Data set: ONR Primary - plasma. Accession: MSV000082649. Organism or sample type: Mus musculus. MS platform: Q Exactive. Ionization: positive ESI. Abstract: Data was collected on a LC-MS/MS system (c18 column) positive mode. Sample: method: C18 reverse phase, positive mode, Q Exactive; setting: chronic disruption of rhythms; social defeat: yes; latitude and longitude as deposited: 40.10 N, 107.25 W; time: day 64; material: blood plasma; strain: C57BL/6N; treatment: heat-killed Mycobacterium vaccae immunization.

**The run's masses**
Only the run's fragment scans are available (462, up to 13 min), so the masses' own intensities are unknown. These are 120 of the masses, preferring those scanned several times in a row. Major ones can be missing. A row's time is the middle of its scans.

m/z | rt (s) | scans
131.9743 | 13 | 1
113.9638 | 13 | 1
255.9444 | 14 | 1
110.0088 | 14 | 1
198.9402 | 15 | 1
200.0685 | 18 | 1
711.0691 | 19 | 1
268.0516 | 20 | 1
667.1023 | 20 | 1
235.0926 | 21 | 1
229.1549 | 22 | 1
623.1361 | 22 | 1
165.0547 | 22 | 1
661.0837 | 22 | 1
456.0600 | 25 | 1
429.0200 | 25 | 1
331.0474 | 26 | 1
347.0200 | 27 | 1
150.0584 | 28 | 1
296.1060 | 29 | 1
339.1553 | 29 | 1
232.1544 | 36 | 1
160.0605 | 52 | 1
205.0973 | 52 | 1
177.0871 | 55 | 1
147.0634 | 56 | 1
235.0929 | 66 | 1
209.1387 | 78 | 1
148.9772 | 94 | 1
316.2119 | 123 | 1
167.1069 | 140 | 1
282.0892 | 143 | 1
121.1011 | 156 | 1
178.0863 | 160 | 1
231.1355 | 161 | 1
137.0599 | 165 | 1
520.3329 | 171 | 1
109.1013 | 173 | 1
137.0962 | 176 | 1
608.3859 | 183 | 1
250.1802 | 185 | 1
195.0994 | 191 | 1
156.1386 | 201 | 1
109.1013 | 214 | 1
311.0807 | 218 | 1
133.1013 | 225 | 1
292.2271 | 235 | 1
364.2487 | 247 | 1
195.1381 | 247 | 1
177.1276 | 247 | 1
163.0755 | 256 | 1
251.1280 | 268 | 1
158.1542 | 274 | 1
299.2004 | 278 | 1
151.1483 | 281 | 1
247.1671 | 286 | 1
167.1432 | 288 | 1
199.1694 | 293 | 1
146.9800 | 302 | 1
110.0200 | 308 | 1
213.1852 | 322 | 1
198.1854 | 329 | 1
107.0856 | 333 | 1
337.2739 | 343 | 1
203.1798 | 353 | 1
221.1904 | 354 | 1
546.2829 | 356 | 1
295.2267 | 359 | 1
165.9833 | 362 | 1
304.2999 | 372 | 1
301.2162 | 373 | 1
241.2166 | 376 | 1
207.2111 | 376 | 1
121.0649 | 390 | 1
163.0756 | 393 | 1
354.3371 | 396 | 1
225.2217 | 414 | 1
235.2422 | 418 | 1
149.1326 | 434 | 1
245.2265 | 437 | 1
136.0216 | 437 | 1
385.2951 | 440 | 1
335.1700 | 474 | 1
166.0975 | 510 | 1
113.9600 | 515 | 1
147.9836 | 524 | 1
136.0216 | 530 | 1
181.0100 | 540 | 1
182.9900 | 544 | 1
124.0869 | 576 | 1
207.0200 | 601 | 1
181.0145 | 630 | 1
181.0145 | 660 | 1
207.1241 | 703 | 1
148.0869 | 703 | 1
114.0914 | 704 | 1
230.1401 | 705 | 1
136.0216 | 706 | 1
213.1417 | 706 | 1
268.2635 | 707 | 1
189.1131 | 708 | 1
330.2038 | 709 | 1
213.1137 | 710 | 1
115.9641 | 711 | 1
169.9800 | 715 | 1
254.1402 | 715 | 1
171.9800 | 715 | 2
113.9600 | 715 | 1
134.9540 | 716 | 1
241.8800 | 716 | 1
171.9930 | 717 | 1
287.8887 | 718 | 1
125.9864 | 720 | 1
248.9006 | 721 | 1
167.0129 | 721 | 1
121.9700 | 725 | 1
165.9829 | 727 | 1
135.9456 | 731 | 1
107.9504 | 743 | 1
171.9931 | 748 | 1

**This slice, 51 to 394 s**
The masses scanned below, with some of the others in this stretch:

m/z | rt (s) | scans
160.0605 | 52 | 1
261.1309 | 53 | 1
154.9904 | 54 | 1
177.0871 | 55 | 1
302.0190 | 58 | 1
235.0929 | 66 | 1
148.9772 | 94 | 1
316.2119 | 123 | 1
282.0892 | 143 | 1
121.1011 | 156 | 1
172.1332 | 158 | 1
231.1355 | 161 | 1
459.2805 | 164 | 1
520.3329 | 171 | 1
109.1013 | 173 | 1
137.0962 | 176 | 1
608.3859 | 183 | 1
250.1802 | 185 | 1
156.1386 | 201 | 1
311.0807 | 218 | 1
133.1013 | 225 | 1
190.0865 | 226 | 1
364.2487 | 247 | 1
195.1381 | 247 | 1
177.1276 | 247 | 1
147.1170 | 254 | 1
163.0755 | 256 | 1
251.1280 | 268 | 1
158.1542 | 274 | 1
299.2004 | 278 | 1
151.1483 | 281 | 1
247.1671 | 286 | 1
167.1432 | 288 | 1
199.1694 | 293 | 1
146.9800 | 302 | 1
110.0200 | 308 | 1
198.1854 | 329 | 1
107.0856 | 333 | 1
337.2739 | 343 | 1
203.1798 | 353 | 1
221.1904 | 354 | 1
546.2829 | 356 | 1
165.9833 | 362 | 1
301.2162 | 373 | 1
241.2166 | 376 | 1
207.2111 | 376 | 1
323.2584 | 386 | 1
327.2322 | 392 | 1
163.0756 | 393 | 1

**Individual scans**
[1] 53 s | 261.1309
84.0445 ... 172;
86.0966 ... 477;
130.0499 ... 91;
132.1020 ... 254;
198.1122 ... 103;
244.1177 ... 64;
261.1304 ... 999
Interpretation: Low-mass fragments fit 132.1020 C6H14NO2+, 86.0966 C5H12N+, 84.0445 C4H6NO+. Commonly read as 86.0966 (leucine or isoleucine immonium), 84.0445 (glutamate or glutamine fragment), though other structures fit.

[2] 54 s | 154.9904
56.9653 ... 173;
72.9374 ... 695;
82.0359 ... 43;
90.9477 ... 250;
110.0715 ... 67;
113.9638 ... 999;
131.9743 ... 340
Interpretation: Reads as inorganic or metal-containing ion.

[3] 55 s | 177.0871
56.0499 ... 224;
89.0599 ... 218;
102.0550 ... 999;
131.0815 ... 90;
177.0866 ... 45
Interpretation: [M+H]+ of C6H12N2O4; best candidate, uncertain: Ethylenediaminediacetic acid, O=C(O)CNCCNCC(=O)O. Class: Carboxylic acids and derivatives.
Assigned peaks: 177.0866 C6H13N2O4+ precursor; 131.0815 C5H11N2O2+ (CH2O2 lost); 102.0550 C4H8NO2+ (C2H5NO2 lost); 89.0599 C4H9O2+ (C2H4N2O2 lost); 56.0499 C3H6N+
Possible structures for C6H12N2O4 [M+H]+ (probability): Ethylenediaminediacetic acid, O=C(O)CNCCNCC(=O)O (69%); 2-amino-4-(2-aminoacetyl)oxybutanoic acid, NCC(=O)OCCC(N)C(=O)O (6%); none of these (25%)

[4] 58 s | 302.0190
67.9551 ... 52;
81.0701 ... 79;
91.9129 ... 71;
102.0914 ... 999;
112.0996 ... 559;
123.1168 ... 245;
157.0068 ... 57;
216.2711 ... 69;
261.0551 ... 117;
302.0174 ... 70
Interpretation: Low-mass fragments fit 81.0701 C6H9+. Formula candidates: C11H13ClN3OS2+, score 0.24.

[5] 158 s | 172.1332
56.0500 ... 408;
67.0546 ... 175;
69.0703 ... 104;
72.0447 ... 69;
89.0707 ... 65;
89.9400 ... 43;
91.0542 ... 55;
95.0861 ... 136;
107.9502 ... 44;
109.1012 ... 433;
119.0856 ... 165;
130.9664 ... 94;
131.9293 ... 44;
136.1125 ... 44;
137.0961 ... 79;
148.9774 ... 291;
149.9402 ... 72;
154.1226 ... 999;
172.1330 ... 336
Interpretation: C9H17NO2, [M+H]+: gabapentin or an isomer (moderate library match). NCC1(CC(=O)O)CCCCC1. Class: Organic acids and derivatives / Carboxylic acids and derivatives.
Assigned peaks: 172.1330 C9H18NO2+ precursor; 154.1226 C9H16NO+ (H2O lost); 137.0961 C9H13O+ (H2O + NH3 lost); 136.1125 C9H14N+ (2 H2O lost); 119.0856 C9H11+ (2 H2O + NH3 lost); 109.1012 C8H13+ (CH5NO2 lost); 95.0861 C7H11+ (C2H7NO2 lost); 91.0542 C7H7+; 67.0546 C5H7+

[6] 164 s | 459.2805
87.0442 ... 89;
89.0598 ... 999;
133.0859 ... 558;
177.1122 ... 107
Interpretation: decaethylene glycol, OCCOCCOCCOCCOCCOCCOCCOCCOCCOCCO; C20H42O11, [M+H]+. No standard was run. Class: Organooxygen compounds.
Assigned peaks: 177.1122 C8H17O4+ from *CCOCCOCCOCCO; 133.0859 C6H13O3+ from *CCOCCOCCO; 89.0598 C4H9O2+ from *CCOCCO; 87.0442 C4H7O2+
Possible structures for C20H42O11 [M+H]+ (probability): decaethylene glycol, OCCOCCOCCOCCOCCOCCOCCOCCOCCOCCO (91%); none of these (9%)

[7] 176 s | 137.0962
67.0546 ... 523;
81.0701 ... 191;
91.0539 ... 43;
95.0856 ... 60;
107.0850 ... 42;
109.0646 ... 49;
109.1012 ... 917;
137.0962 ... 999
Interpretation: The ion is C9H13O+.
Assigned peaks: 137.0962 C9H13O+ precursor; 109.1012 C8H13+ (CO lost); 109.0646 C7H9O+ (C2H4 lost); 107.0850 C8H11+ (CH2O lost); 95.0856 C7H11+ (C2H2O lost); 91.0539 C7H7+ (C2H6O lost); 81.0701 C6H9+ (C3H4O lost); 67.0546 C5H7+ (C4H6O lost)

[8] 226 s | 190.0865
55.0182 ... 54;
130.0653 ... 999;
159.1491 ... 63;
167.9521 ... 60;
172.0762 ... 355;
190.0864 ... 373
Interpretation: C11H12NO2+; most likely C11H11NO2 as [M+H]+. No structure assigned. Class: Indoles and derivatives.
Assigned peaks: 190.0864 C11H12NO2+ precursor; 172.0762 C11H10NO+ (H2O lost); 130.0653 C9H8N+ (C2H4O2 lost); 55.0182 C3H3O+
Possible structures for C11H11NO2 [M+H]+ (probability): Indole-3-propionic acid, O=C(O)CCc1c[nH]c2ccccc12 (44%); 2-hydroxy-3-(1H-indol-3-yl)propanal, O=CC(O)Cc1c[nH]c2ccccc12 (3%); none of these (53%)

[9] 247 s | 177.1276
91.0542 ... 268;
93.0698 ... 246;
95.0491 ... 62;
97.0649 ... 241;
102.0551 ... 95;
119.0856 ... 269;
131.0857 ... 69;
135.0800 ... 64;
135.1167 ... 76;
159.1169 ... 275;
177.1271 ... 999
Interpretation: The ion is C12H17O+.
Assigned peaks: 177.1271 C12H17O+ precursor; 159.1169 C12H15+ (H2O lost); 135.1167 C10H15+ (C2H2O lost); 135.0800 C9H11O+ (C3H6 lost); 131.0857 C10H11+ (C2H6O lost); 119.0856 C9H11+ (C3H6O lost); 97.0649 C6H9O+ (C6H8 lost); 95.0491 C6H7O+ (C6H10 lost); 93.0698 C7H9+ (C5H8O lost); 91.0542 C7H7+ (C5H10O lost)

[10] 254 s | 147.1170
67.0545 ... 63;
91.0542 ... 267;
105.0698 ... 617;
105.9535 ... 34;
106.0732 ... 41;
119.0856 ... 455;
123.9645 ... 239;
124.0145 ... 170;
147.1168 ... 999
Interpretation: The ion is C11H15+.
Assigned peaks: 147.1168 C11H15+ precursor; 119.0856 C9H11+ (C2H4 lost); 105.0698 C8H9+ (C3H6 lost); 91.0542 C7H7+ (C4H8 lost); 67.0545 C5H7+ (C6H8 lost)

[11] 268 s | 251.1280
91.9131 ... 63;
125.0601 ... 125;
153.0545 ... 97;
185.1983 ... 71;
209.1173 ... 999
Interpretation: C14H19O4+; most likely C14H18O4 as [M+H]+. No structure assigned.
Assigned peaks: 209.1173 C12H17O3+ (C2H2O lost); 153.0545 C8H9O3+ (C6H10O lost); 125.0601 C7H9O2+
Possible structures (probability): (7-methoxy-2,2-dimethyl-3,4-dihydrochromen-6-yl) acetate, COc1cc2c(cc1OC(C)=O)CCC(C)(C)O2 as [M+H]+ (22%); CCCCCc1oc(CCC(=O)O)c(C(=O)O)c1C as [M+H-H2O]+ (12%); Trichorin B, COc1ccc(C=C(C)C)c(OC(C)=O)c1OC as [M+H]+ (11%); none of these (55%)

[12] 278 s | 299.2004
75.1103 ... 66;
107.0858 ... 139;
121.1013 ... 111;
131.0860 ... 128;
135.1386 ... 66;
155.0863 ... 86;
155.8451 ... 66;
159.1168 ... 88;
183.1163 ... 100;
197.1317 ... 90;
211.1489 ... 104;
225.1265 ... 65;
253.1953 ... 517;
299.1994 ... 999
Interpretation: The ion is C20H27O2+.
Assigned peaks: 299.1994 C20H27O2+ precursor; 253.1953 C19H25+ (CH2O2 lost); 225.1265 C16H17O+ (C4H10O lost); 211.1489 C16H19+ (C4H8O2 lost); 197.1317 C15H17+; 183.1163 C14H15+; 159.1168 C12H15+; 155.0863 C12H11+; 131.0860 C10H11+; 121.1013 C9H13+; 107.0858 C8H11+

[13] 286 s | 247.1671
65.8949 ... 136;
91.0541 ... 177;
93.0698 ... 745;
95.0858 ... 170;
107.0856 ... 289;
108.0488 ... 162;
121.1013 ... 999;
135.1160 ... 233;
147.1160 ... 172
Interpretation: Low-mass fragments fit 121.1013 C9H13+, 107.0856 C8H11+, 95.0858 C7H11+, 93.0698 C7H9+. Formula candidates: C14H24NaO2+, score 0.11.

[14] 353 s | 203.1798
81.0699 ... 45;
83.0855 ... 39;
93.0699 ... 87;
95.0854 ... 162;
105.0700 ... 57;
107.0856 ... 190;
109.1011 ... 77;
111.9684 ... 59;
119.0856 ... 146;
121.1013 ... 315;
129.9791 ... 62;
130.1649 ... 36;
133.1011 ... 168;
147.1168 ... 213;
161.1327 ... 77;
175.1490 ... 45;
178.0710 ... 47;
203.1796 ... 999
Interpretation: The ion is C15H23+.
Assigned peaks: 203.1796 C15H23+ precursor; 175.1490 C13H19+ (C2H4 lost); 161.1327 C12H17+ (C3H6 lost); 147.1168 C11H15+ (C4H8 lost); 133.1011 C10H13+ (C5H10 lost); 121.1013 C9H13+ (C6H10 lost); 119.0856 C9H11+ (C6H12 lost); 109.1011 C8H13+ (C7H10 lost); 107.0856 C8H11+ (C7H12 lost); 105.0700 C8H9+ (C7H14 lost); 95.0854 C7H11+; 93.0699 C7H9+; 83.0855 C6H11+; 81.0699 C6H9+

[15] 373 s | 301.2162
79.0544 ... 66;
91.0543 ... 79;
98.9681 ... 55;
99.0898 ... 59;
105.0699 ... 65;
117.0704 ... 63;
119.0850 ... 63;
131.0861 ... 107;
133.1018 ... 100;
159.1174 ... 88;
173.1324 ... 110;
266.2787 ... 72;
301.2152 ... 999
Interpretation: The ion is C20H29O2+.
Assigned peaks: 301.2152 C20H29O2+ precursor; 173.1324 C13H17+; 159.1174 C12H15+; 133.1018 C10H13+; 131.0861 C10H11+; 119.0850 C9H11+; 117.0704 C9H9+; 105.0699 C8H9+; 91.0543 C7H7+; 79.0544 C6H7+

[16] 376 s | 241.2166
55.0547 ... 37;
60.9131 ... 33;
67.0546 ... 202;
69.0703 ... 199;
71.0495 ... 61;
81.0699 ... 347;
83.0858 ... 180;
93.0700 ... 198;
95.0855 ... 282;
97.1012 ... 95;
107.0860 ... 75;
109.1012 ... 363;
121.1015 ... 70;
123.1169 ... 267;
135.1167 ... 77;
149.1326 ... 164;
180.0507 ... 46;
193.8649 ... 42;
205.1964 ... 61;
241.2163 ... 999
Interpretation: The ion is C15H29O2+.
Assigned peaks: 241.2163 C15H29O2+ precursor; 123.1169 C9H15+; 121.1015 C9H13+; 109.1012 C8H13+; 107.0860 C8H11+; 97.1012 C7H13+; 95.0855 C7H11+; 93.0700 C7H9+; 83.0858 C6H11+; 81.0699 C6H9+; 71.0495 C4H7O+; 69.0703 C5H9+; 67.0546 C5H7+; 55.0547 C4H7+

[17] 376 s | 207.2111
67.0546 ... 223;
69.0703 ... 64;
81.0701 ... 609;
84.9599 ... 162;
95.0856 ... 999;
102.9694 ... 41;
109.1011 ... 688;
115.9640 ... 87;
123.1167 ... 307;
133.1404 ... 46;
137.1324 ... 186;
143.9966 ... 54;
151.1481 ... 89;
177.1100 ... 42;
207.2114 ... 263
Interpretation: The ion is C15H27+.
Assigned peaks: 207.2114 C15H27+ precursor; 151.1481 C11H19+ (C4H8 lost); 137.1324 C10H17+ (C5H10 lost); 123.1167 C9H15+ (C6H12 lost); 109.1011 C8H13+ (C7H14 lost); 95.0856 C7H11+; 81.0701 C6H9+; 69.0703 C5H9+; 67.0546 C5H7+

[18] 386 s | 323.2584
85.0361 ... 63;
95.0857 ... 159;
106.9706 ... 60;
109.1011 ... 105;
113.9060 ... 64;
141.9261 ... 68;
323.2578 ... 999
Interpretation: Best ion formula, uncertain: C20H35O3+.
Assigned peaks: 323.2578 C20H35O3+ precursor; 109.1011 C8H13+; 95.0857 C7H11+
Possible structures for C20H34O3 [M+H]+ (probability): CC1CCC2C(C)(C)CCCC2(C)C12CCC1(COC(O)C1)O2 (9%); CC(C)C1CCC(C)(O)C2C3CC4(C)CCCC(C)(O4)C(O3)C12 (6%); CC1CCC2(O1)C(C)C1(CC3C(C)(C)CCCC32C)OCCO1 (5%); none of these (80%)

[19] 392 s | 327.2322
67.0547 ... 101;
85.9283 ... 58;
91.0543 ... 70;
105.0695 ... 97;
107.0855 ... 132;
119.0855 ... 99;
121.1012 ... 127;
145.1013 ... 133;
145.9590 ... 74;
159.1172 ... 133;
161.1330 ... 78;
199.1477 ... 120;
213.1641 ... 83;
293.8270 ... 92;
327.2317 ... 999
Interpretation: The ion is C22H31O2+.
Assigned peaks: 327.2317 C22H31O2+ precursor; 213.1641 C16H21+; 199.1477 C15H19+; 161.1330 C12H17+; 159.1172 C12H15+; 145.1013 C11H13+; 121.1012 C9H13+; 119.0855 C9H11+; 107.0855 C8H11+; 105.0695 C8H9+; 91.0543 C7H7+; 67.0547 C5H7+

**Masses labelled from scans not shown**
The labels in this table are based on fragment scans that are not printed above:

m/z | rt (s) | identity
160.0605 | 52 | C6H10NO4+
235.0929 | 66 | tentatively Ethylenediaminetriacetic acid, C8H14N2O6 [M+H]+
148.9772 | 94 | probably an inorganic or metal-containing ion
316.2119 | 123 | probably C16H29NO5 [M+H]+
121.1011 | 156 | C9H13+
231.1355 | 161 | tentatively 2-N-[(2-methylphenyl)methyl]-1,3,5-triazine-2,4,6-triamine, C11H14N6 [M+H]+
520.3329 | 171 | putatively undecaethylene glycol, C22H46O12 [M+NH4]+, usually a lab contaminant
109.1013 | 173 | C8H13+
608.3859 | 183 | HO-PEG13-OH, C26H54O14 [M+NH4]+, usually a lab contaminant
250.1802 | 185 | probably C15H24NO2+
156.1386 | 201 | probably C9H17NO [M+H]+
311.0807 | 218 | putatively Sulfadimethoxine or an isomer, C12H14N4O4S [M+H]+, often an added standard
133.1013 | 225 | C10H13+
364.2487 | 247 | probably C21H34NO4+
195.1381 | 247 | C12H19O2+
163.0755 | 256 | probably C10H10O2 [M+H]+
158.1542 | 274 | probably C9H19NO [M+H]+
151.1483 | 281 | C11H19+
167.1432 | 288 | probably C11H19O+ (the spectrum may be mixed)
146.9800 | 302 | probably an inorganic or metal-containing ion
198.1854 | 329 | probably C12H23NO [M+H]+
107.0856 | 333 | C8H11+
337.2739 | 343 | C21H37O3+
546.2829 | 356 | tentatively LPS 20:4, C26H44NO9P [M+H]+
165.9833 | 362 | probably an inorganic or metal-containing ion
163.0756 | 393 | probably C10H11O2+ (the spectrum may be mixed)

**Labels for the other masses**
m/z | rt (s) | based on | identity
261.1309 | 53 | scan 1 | not assigned
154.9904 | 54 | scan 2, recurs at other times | probably an inorganic or metal-containing ion (perhaps background, or a peak's tail)
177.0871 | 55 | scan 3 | tentatively Ethylenediaminediacetic acid, C6H12N2O4 [M+H]+
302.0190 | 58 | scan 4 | not assigned
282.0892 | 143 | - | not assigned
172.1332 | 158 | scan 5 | tentatively gabapentin or an isomer, C9H17NO2 [M+H]+
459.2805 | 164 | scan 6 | decaethylene glycol, C20H42O11 [M+H]+, usually a lab contaminant
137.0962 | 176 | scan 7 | C9H13O+
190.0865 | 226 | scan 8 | probably C11H11NO2 [M+H]+
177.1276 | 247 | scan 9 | C12H17O+
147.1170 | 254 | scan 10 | C11H15+
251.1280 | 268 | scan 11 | probably C14H18O4 [M+H]+
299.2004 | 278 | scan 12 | C20H27O2+
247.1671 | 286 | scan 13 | not assigned
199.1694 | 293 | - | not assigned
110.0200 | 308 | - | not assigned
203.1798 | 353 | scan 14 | C15H23+
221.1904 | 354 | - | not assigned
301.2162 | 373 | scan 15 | C20H29O2+
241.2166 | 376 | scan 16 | C15H29O2+
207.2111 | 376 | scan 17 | C15H27+
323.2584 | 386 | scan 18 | tentatively C20H35O3+
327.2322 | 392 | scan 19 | C22H31O2+